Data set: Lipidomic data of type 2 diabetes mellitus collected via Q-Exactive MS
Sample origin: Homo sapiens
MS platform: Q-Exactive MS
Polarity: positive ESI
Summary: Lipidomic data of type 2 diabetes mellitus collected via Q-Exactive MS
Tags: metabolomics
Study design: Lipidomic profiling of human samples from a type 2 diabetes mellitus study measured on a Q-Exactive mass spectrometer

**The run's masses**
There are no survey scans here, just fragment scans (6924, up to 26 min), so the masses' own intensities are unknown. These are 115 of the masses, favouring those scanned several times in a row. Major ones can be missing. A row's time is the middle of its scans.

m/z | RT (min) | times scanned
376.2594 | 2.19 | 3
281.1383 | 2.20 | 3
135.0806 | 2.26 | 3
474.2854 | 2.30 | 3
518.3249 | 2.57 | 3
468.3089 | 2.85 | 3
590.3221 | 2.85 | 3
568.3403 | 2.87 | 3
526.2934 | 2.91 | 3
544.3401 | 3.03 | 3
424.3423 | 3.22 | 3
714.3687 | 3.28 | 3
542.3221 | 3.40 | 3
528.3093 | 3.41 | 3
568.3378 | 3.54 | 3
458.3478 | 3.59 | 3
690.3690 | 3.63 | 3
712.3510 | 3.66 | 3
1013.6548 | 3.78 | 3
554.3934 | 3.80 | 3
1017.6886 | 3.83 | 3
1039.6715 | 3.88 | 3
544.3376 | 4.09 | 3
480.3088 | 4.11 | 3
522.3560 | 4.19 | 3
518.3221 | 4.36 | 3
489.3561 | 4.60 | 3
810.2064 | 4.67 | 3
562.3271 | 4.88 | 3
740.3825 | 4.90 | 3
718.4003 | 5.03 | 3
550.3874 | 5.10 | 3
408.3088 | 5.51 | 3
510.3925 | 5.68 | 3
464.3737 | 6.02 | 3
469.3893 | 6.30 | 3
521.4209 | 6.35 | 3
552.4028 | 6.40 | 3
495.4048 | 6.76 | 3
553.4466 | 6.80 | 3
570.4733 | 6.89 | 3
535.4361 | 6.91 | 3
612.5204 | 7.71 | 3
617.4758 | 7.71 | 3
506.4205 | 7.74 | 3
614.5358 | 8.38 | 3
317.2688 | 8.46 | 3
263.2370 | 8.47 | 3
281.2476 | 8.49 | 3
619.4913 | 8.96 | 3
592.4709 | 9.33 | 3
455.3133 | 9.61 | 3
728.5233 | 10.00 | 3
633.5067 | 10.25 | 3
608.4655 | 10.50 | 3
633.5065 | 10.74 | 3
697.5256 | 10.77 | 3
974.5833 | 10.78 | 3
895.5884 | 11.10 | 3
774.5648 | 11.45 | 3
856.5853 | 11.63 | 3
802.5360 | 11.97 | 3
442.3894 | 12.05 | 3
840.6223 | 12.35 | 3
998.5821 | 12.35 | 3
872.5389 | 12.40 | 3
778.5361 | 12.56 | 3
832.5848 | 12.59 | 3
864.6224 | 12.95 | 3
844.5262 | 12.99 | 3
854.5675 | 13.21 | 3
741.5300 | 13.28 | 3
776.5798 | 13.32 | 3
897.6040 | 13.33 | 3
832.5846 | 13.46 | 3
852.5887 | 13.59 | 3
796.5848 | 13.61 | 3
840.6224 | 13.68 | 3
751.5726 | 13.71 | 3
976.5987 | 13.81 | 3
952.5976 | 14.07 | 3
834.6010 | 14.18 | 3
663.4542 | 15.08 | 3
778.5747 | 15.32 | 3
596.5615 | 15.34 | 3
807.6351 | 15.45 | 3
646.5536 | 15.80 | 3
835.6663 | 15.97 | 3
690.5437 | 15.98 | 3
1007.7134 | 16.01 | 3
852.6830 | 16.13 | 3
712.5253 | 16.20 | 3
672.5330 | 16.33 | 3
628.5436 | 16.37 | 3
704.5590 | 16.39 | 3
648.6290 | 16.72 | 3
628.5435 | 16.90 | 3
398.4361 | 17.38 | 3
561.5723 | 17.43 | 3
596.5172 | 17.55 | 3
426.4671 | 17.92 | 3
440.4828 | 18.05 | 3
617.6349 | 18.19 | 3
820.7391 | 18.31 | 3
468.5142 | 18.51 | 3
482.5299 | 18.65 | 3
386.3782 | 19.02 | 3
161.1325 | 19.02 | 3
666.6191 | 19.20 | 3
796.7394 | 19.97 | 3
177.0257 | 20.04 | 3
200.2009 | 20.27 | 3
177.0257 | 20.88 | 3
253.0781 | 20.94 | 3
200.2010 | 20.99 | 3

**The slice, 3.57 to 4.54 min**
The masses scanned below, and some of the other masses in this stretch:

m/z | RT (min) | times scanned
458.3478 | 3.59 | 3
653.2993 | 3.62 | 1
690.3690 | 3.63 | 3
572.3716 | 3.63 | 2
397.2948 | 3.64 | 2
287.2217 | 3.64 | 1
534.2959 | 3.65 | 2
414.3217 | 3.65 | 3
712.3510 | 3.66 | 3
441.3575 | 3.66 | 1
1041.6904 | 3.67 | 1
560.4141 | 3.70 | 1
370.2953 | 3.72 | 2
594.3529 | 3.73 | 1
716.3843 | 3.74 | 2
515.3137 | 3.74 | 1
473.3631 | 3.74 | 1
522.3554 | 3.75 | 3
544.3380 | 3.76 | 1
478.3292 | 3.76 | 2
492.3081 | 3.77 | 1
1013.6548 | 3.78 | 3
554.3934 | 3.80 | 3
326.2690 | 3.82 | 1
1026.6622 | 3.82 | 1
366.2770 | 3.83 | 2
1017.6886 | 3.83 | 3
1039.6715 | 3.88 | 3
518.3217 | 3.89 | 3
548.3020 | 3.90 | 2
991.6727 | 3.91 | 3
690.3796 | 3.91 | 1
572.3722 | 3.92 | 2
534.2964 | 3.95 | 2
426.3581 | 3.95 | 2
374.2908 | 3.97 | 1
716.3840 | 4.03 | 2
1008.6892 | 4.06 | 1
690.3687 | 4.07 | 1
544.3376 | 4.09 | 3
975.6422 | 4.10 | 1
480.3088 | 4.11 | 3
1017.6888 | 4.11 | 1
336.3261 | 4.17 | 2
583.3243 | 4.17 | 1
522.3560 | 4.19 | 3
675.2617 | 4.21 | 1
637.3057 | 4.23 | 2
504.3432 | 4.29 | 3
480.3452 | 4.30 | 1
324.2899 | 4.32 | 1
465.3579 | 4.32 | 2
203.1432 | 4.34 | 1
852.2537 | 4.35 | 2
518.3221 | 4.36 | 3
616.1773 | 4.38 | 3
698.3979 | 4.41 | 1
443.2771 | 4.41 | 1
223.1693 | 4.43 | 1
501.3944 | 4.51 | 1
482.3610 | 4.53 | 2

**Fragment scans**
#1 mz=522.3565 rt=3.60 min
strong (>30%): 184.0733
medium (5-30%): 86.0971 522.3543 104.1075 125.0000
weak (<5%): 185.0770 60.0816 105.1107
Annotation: LPC 18:1, C26H52NO7P, [M+H]+; lysophosphatidylcholine by its class-specific fragments.
Assigned peaks:
m/z 522.3543 precursor
m/z 184.0733 C5H15NO4P+
m/z 125.0000 C2H6O4P+
m/z 104.1075 C5H14NO+
m/z 86.0971 C5H12N+

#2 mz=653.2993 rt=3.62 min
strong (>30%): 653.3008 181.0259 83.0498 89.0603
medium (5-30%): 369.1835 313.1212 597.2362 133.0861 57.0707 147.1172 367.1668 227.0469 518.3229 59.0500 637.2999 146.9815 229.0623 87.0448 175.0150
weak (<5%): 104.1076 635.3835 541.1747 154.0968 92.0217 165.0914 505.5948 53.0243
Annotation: Ion formula probably C33H51O9P2+. This ion alone may not settle the call.
Assigned peaks:
m/z 653.3008 precursor
m/z 369.1835 C19H30O5P+
m/z 367.1668 C12H33O8P2+
m/z 313.1212 C15H22O5P+
m/z 229.0623 C10H14O4P+
m/z 227.0469 C10H12O4P+
m/z 181.0259 C5H10O5P+
m/z 165.0914 C10H13O2+
m/z 147.1172 C11H15+
m/z 87.0448 C4H7O2+
m/z 83.0498 C5H7O+
m/z 59.0500 C3H7O+
m/z 57.0707 C4H9+

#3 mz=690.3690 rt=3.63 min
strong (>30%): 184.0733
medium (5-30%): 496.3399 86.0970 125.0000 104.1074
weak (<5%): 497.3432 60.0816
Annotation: Low-mass fragments fit 104.1074 C5H14NO+, 86.0970 C5H12N+.

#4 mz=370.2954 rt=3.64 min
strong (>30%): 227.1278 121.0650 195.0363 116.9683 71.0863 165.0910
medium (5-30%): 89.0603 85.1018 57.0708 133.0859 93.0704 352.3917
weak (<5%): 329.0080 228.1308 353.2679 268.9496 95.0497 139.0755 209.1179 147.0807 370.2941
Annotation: Likely formula C21H36O4 ([M+NH4]+, ion C21H40NO4+).
Assigned peaks:
m/z 370.2941 precursor
m/z 227.1278 C12H19O4+ (C9H21N lost)
m/z 165.0910 C10H13O2+
m/z 121.0650 C8H9O+
m/z 93.0704 C7H9+
m/z 85.1018 C6H13+
m/z 71.0863 C5H11+
m/z 57.0708 C4H9+

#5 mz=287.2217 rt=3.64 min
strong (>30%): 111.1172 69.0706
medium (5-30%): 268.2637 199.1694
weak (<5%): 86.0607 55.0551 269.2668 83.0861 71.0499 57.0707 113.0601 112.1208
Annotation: Best structure, with high confidence: 2,2,4-Trimethyl-1,3-pentadienol diisobutyrate, CC(C)C(=O)OCC(C)(C)C(OC(=O)C(C)C)C(C)C (C16H30O4, [M+H]+). Class: Carboxylic acids and derivatives.
Chance of each structure for C16H30O4 [M+H]+:
2,2,4-Trimethyl-1,3-pentadienol diisobutyrate, CC(C)C(=O)OCC(C)(C)C(OC(=O)C(C)C)C(C)C 92%
something else 8%
Assigned peaks:
m/z 199.1694 C12H23O2+ (C4H8O2 lost)
m/z 111.1172 C8H15+ (C8H16O4 lost)
m/z 69.0706 C5H9+

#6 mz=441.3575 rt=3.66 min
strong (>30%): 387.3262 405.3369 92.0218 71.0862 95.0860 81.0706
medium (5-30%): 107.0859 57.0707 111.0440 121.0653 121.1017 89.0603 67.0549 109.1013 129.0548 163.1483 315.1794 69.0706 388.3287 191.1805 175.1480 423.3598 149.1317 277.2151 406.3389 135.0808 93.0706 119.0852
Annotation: Neutral losses: 2 H2O to 405.3369, 3 H2O to 387.3262. Low-mass fragments fit 163.1483 C12H19+, 135.0808 C9H11O+, 129.0548 C6H9O3+, 121.1017 C9H13+, 121.0653 C8H9O+, 111.0440 C6H7O2+, 109.1013 C8H13+, 107.0859 C8H11+, 95.0860 C7H11+, 93.0706 C7H9+, 89.0603 C4H9O2+, 81.0706 C6H9+, 71.0862 C5H11+, 67.0549 C5H7+.

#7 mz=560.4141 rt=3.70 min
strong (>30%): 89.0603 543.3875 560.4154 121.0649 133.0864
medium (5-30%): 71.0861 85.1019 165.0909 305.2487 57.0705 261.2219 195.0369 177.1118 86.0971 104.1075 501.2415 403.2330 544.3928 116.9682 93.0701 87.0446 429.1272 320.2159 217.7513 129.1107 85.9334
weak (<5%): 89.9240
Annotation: Likely formula C30H54O8 ([M+NH4]+, ion C30H58NO8+).
Assigned peaks:
m/z 560.4154 precursor
m/z 305.2487 C20H33O2+
m/z 261.2219 C18H29O+
m/z 165.0909 C10H13O2+
m/z 121.0649 C8H9O+
m/z 93.0701 C7H9+
m/z 87.0446 C4H7O2+
m/z 85.1019 C6H13+
m/z 71.0861 C5H11+
m/z 57.0705 C4H9+

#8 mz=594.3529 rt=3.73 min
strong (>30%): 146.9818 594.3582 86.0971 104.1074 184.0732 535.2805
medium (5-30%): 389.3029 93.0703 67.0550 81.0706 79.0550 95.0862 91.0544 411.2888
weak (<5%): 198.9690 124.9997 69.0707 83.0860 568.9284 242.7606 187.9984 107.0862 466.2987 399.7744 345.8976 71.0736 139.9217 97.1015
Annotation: [M+Na]+ of LPC 22:4, C30H54NO7P.
Assigned peaks:
m/z 594.3582 precursor
m/z 535.2805 C27H45NaO7P+ (C3H9N lost)
m/z 146.9818 C2H5NaO4P+
m/z 104.1074 C5H14NO+
m/z 95.0862 C7H11+
m/z 93.0703 C7H9+
m/z 91.0544 C7H7+
m/z 86.0971 C5H12N+
m/z 81.0706 C6H9+
m/z 79.0550 C6H7+
m/z 69.0707 C5H9+
m/z 67.0550 C5H7+

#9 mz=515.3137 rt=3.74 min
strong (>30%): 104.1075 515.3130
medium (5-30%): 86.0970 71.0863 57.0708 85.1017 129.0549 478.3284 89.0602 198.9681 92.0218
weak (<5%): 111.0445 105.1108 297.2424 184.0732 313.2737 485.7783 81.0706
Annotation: Low-mass fragments fit 129.0549 C6H9O3+, 104.1075 C5H14NO+, 89.0602 C4H9O2+, 86.0970 C5H12N+, 85.1017 C6H13+.

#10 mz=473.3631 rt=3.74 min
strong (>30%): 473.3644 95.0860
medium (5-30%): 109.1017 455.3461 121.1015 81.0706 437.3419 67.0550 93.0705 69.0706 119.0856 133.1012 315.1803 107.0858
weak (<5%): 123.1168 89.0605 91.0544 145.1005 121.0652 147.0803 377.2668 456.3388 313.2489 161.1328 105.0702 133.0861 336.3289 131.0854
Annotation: The ion is C30H49O4+.
Assigned peaks:
m/z 473.3644 precursor
m/z 437.3419 C30H45O2+ (2 H2O lost)
m/z 161.1328 C12H17+
m/z 147.0803 C10H11O+
m/z 133.1012 C10H13+
m/z 131.0854 C10H11+
m/z 123.1168 C9H15+
m/z 121.1015 C9H13+
m/z 121.0652 C8H9O+
m/z 119.0856 C9H11+
m/z 109.1017 C8H13+
m/z 107.0858 C8H11+
m/z 105.0702 C8H9+
m/z 95.0860 C7H11+
m/z 93.0705 C7H9+
m/z 91.0544 C7H7+
m/z 81.0706 C6H9+
m/z 69.0706 C5H9+
m/z 67.0550 C5H7+

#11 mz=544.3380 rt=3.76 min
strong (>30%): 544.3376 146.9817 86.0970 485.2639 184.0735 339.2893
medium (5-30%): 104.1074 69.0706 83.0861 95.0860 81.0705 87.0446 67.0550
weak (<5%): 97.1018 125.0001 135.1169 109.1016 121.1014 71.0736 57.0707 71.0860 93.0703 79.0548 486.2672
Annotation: Comes out with scan 1, and together they fit one molecule, C26H52NO7P, as [M+H]+ there and [M+Na]+ here. So this ion is probably C26H52NNaO7P+.
Assigned peaks:
m/z 544.3376 precursor
m/z 146.9817 C2H5NaO4P+
m/z 135.1169 C10H15+
m/z 109.1016 C8H13+
m/z 104.1074 C5H14NO+
m/z 97.1018 C7H13+
m/z 95.0860 C7H11+
m/z 87.0446 C4H7O2+
m/z 86.0970 C5H12N+
m/z 83.0861 C6H11+
m/z 81.0705 C6H9+
m/z 69.0706 C5H9+
m/z 67.0550 C5H7+

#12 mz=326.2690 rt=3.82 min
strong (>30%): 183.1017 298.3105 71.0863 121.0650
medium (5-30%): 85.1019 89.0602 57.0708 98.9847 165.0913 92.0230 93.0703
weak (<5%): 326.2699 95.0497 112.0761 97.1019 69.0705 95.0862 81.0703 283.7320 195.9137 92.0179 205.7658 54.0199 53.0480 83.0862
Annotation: Likely formula C19H32O3 ([M+NH4]+, ion C19H36NO3+).
Chance of each structure for C19H32O3 [M+NH4]+:
2-[2-[4-(2-methyloctan-2-yl)phenoxy]ethoxy]ethanol, CCCCCCC(C)(C)c1ccc(OCCOCCO)cc1 13%
2-[2-[4-(3,6-dimethylheptan-3-yl)phenoxy]ethoxy]ethanol, CCC(C)(CCC(C)C)c1ccc(OCCOCCO)cc1 5%
2-[2-(4-nonan-2-ylphenoxy)ethoxy]ethanol, CCCCCCCC(C)c1ccc(OCCOCCO)cc1 4%
something else 78%
Assigned peaks:
m/z 326.2699 precursor
m/z 183.1017 C10H15O3+ (C9H21N lost)
m/z 165.0913 C10H13O2+
m/z 121.0650 C8H9O+
m/z 95.0497 C6H7O+
m/z 93.0703 C7H9+
m/z 85.1019 C6H13+
m/z 71.0863 C5H11+
m/z 57.0708 C4H9+

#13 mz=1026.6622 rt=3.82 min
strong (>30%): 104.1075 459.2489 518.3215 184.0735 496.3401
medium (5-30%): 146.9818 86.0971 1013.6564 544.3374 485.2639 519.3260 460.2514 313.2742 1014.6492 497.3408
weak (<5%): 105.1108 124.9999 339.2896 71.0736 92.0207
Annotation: Low-mass fragments fit 104.1075 C5H14NO+, 86.0971 C5H12N+.

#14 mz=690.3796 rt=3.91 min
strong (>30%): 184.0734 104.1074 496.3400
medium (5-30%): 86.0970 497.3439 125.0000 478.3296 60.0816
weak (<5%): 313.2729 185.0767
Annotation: Low-mass fragments fit 104.1074 C5H14NO+, 86.0970 C5H12N+.

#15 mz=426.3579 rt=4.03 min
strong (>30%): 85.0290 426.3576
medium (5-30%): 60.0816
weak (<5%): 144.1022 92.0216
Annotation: The ion is C25H48NO4+.
Assigned peaks:
m/z 426.3576 precursor
m/z 85.0290 C4H5O2+
m/z 60.0816 C3H10N+

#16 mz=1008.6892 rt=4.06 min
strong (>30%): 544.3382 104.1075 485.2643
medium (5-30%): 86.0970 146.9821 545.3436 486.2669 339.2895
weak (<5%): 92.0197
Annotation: Low-mass fragments fit 104.1075 C5H14NO+, 86.0970 C5H12N+.

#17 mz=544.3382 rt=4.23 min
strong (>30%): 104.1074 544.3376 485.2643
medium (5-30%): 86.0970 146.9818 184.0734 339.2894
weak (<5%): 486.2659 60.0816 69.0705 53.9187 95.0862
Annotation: Lipid LPC 18:1 (C26H52NO7P, [M+Na]+), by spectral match.
Assigned peaks:
m/z 544.3376 precursor
m/z 146.9818 C2H5NaO4P+
m/z 104.1074 C5H14NO+
m/z 95.0862 C7H11+
m/z 86.0970 C5H12N+

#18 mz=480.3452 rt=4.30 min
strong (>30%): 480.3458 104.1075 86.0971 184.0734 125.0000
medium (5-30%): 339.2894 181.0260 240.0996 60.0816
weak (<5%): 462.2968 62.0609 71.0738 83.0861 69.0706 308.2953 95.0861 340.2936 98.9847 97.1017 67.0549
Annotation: Likely formula C24H50NO6P ([M+H]+, ion C24H51NO6P+). Class: Glycerophospholipids.
Assigned peaks:
m/z 480.3458 precursor
m/z 240.0996 C8H19NO5P+
m/z 184.0734 C5H15NO4P+
m/z 181.0260 C5H10O5P+
m/z 125.0000 C2H6O4P+
m/z 104.1075 C5H14NO+
m/z 86.0971 C5H12N+
m/z 62.0609 C2H8NO+
m/z 60.0816 C3H10N+

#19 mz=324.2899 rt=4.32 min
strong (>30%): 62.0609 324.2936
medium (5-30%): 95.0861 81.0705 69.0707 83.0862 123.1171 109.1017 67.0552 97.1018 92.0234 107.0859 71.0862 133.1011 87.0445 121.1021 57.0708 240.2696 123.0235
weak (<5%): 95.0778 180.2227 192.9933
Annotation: [M+H]+ of NAE 18:2, C20H37NO2.
Assigned peaks:
m/z 324.2936 precursor
m/z 240.2696 C16H34N+ (C4H4O2 lost)
m/z 133.1011 C10H13+
m/z 123.1171 C9H15+
m/z 121.1021 C9H13+
m/z 109.1017 C8H13+
m/z 107.0859 C8H11+
m/z 97.1018 C7H13+
m/z 95.0861 C7H11+
m/z 87.0445 C4H7O2+
m/z 83.0862 C6H11+
m/z 81.0705 C6H9+
m/z 71.0862 C5H11+
m/z 69.0707 C5H9+
m/z 67.0552 C5H7+
m/z 62.0609 C2H8NO+
m/z 57.0708 C4H9+

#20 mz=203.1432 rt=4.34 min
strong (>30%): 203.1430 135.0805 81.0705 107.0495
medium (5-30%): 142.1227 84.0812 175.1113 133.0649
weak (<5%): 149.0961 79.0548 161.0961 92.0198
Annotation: The ion is C14H19O+. Class: Phenol ethers.
Assigned peaks:
m/z 203.1430 precursor
m/z 135.0805 C9H11O+ (C5H8 lost)
m/z 133.0649 C9H9O+ (C5H10 lost)
m/z 107.0495 C7H7O+ (C7H12 lost)
m/z 81.0705 C6H9+ (C8H10O lost)

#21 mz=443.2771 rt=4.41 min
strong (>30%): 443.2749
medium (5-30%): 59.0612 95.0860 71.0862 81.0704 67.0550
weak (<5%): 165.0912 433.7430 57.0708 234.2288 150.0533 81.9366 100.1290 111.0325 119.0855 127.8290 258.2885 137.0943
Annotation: Low-mass fragments fit 119.0855 C9H11+, 95.0860 C7H11+, 81.0704 C6H9+, 71.0862 C5H11+.

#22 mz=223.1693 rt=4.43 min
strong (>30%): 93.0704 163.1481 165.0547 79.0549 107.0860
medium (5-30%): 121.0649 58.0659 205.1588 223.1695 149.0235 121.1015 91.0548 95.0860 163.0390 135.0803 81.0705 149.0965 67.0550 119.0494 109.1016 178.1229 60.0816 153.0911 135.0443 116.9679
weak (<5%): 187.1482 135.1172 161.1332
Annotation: The ion is C14H23O2+.
Assigned peaks:
m/z 223.1695 precursor
m/z 205.1588 C14H21O+ (H2O lost)
m/z 187.1482 C14H19+ (2 H2O lost)
m/z 163.1481 C12H19+ (C2H4O2 lost)
m/z 161.1332 C12H17+ (C2H6O2 lost)
m/z 153.0911 C9H13O2+ (C5H10 lost)
m/z 149.0965 C10H13O+ (C4H10O lost)
m/z 135.1172 C10H15+ (C4H8O2 lost)
m/z 135.0803 C9H11O+ (C5H12O lost)
m/z 121.1015 C9H13+ (C5H10O2 lost)
m/z 121.0649 C8H9O+ (C6H14O lost)
m/z 119.0494 C8H7O+
m/z 109.1016 C8H13+ (C6H10O2 lost)
m/z 107.0860 C8H11+ (C6H12O2 lost)
m/z 95.0860 C7H11+ (C7H12O2 lost)
m/z 93.0704 C7H9+ (C7H14O2 lost)
m/z 91.0548 C7H7+ (C7H16O2 lost)
m/z 81.0705 C6H9+ (C8H14O2 lost)
m/z 79.0549 C6H7+ (C8H16O2 lost)
m/z 67.0550 C5H7+ (C9H16O2 lost)

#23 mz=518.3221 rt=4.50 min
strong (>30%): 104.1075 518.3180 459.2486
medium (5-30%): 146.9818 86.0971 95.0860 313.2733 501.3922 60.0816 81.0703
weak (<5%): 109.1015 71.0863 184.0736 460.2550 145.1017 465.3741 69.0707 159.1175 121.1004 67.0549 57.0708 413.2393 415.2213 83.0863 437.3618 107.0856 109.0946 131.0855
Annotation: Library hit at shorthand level: LPC 16:0 | C24H50NO7P | [M+Na]+. The spectrum gives chain length, not branching or attachment site.
Assigned peaks:
m/z 518.3180 precursor
m/z 146.9818 C2H5NaO4P+
m/z 109.1015 C8H13+
m/z 107.0856 C8H11+
m/z 104.1075 C5H14NO+
m/z 95.0860 C7H11+
m/z 86.0971 C5H12N+
m/z 83.0863 C6H11+
m/z 81.0703 C6H9+
m/z 71.0863 C5H11+
m/z 69.0707 C5H9+
m/z 67.0549 C5H7+
m/z 60.0816 C3H10N+
m/z 57.0708 C4H9+

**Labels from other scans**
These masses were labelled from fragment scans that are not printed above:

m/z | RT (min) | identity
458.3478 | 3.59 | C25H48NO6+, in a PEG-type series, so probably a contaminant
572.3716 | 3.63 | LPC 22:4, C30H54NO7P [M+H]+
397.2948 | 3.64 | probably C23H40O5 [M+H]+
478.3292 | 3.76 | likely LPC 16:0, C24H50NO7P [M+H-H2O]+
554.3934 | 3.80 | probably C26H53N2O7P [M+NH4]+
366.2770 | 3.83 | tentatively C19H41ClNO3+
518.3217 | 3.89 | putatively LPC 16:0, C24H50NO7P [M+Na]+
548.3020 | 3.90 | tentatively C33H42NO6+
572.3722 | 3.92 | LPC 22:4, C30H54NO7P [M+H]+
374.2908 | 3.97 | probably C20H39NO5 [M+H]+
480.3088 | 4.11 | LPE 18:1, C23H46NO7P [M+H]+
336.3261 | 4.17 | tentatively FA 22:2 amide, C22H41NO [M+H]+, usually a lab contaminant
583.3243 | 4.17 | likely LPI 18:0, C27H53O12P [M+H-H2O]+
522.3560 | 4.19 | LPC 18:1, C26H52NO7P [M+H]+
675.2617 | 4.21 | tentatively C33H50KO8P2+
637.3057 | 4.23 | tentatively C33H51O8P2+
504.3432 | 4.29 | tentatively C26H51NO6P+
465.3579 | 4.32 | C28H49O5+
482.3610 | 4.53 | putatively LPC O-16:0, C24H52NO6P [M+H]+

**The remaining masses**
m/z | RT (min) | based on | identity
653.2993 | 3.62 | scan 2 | tentatively C33H51O9P2+
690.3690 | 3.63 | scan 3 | not assigned
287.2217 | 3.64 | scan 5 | 2,2,4-Trimethyl-1,3-pentadienol diisobutyrate, C16H30O4 [M+H]+, usually a lab contaminant
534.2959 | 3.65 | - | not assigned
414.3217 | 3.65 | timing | probably [M+NH4]+ of the molecule that gives 397.2948 (C23H40O5)
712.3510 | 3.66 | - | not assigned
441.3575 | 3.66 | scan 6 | not assigned
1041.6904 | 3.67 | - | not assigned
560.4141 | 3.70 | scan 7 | probably C30H54O8 [M+NH4]+
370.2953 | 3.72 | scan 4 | probably C21H36O4 [M+NH4]+, in a PEG-type series, so probably a contaminant
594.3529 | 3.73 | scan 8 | LPC 22:4, C30H54NO7P [M+Na]+
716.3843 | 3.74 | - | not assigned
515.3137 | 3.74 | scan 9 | not assigned
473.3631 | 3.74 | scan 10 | C30H49O4+
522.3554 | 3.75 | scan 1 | LPC 18:1, C26H52NO7P [M+H]+
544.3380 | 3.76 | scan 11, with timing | probably [M+Na]+ of the molecule that gives 522.3554 (LPC 18:1)
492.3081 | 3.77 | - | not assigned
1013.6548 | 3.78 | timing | probably [2M+Na]+ of the molecule that gives 478.3292 (likely LPC 16:0)
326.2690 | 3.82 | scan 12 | probably C19H32O3 [M+NH4]+, in a PEG-type series, so probably a contaminant
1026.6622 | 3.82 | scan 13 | not assigned
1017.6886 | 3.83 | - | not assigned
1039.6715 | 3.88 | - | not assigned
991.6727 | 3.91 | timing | probably [2M+H]+ of the molecule that gives 518.3217 (putatively LPC 16:0)
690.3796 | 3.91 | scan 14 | not assigned
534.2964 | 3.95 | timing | probably [M+K]+ of the molecule that gives 518.3217 (putatively LPC 16:0)
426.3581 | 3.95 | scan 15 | C25H48NO4+
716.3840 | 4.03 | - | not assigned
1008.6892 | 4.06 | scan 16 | not assigned
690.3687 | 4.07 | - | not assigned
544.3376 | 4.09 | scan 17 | putatively LPC 18:1, C26H52NO7P [M+Na]+
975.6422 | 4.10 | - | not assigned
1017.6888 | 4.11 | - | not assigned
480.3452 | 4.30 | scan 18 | probably C24H50NO6P [M+H]+
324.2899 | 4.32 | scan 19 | NAE 18:2, C20H37NO2 [M+H]+
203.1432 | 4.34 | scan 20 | C14H19O+
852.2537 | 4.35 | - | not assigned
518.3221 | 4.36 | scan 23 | putatively LPC 16:0, C24H50NO7P [M+Na]+
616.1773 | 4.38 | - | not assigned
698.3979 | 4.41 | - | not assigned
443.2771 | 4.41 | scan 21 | not assigned
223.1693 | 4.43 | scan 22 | C14H23O2+
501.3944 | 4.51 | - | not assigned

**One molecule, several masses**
- At 3.64 min, 2 masses probably come from one molecule, C23H40O5: 397.2948 [M+H]+ and 414.3217 [M+NH4]+.
- At 3.75 min, 2 masses probably come from one molecule, LPC 18:1 (C26H52NO7P): 522.3554 [M+H]+ and 544.3380 [M+Na]+.
- At 3.76 min, 2 masses probably come from one molecule, likely LPC 16:0 (C24H50NO7P): 478.3292 [M+H-H2O]+ and 1013.6548 [2M+Na]+.
- At 3.89 min, 3 masses probably come from one molecule, putatively LPC 16:0 (C24H50NO7P): 518.3217 [M+Na]+, 534.2964 [M+K]+ and 991.6727 [2M+H]+.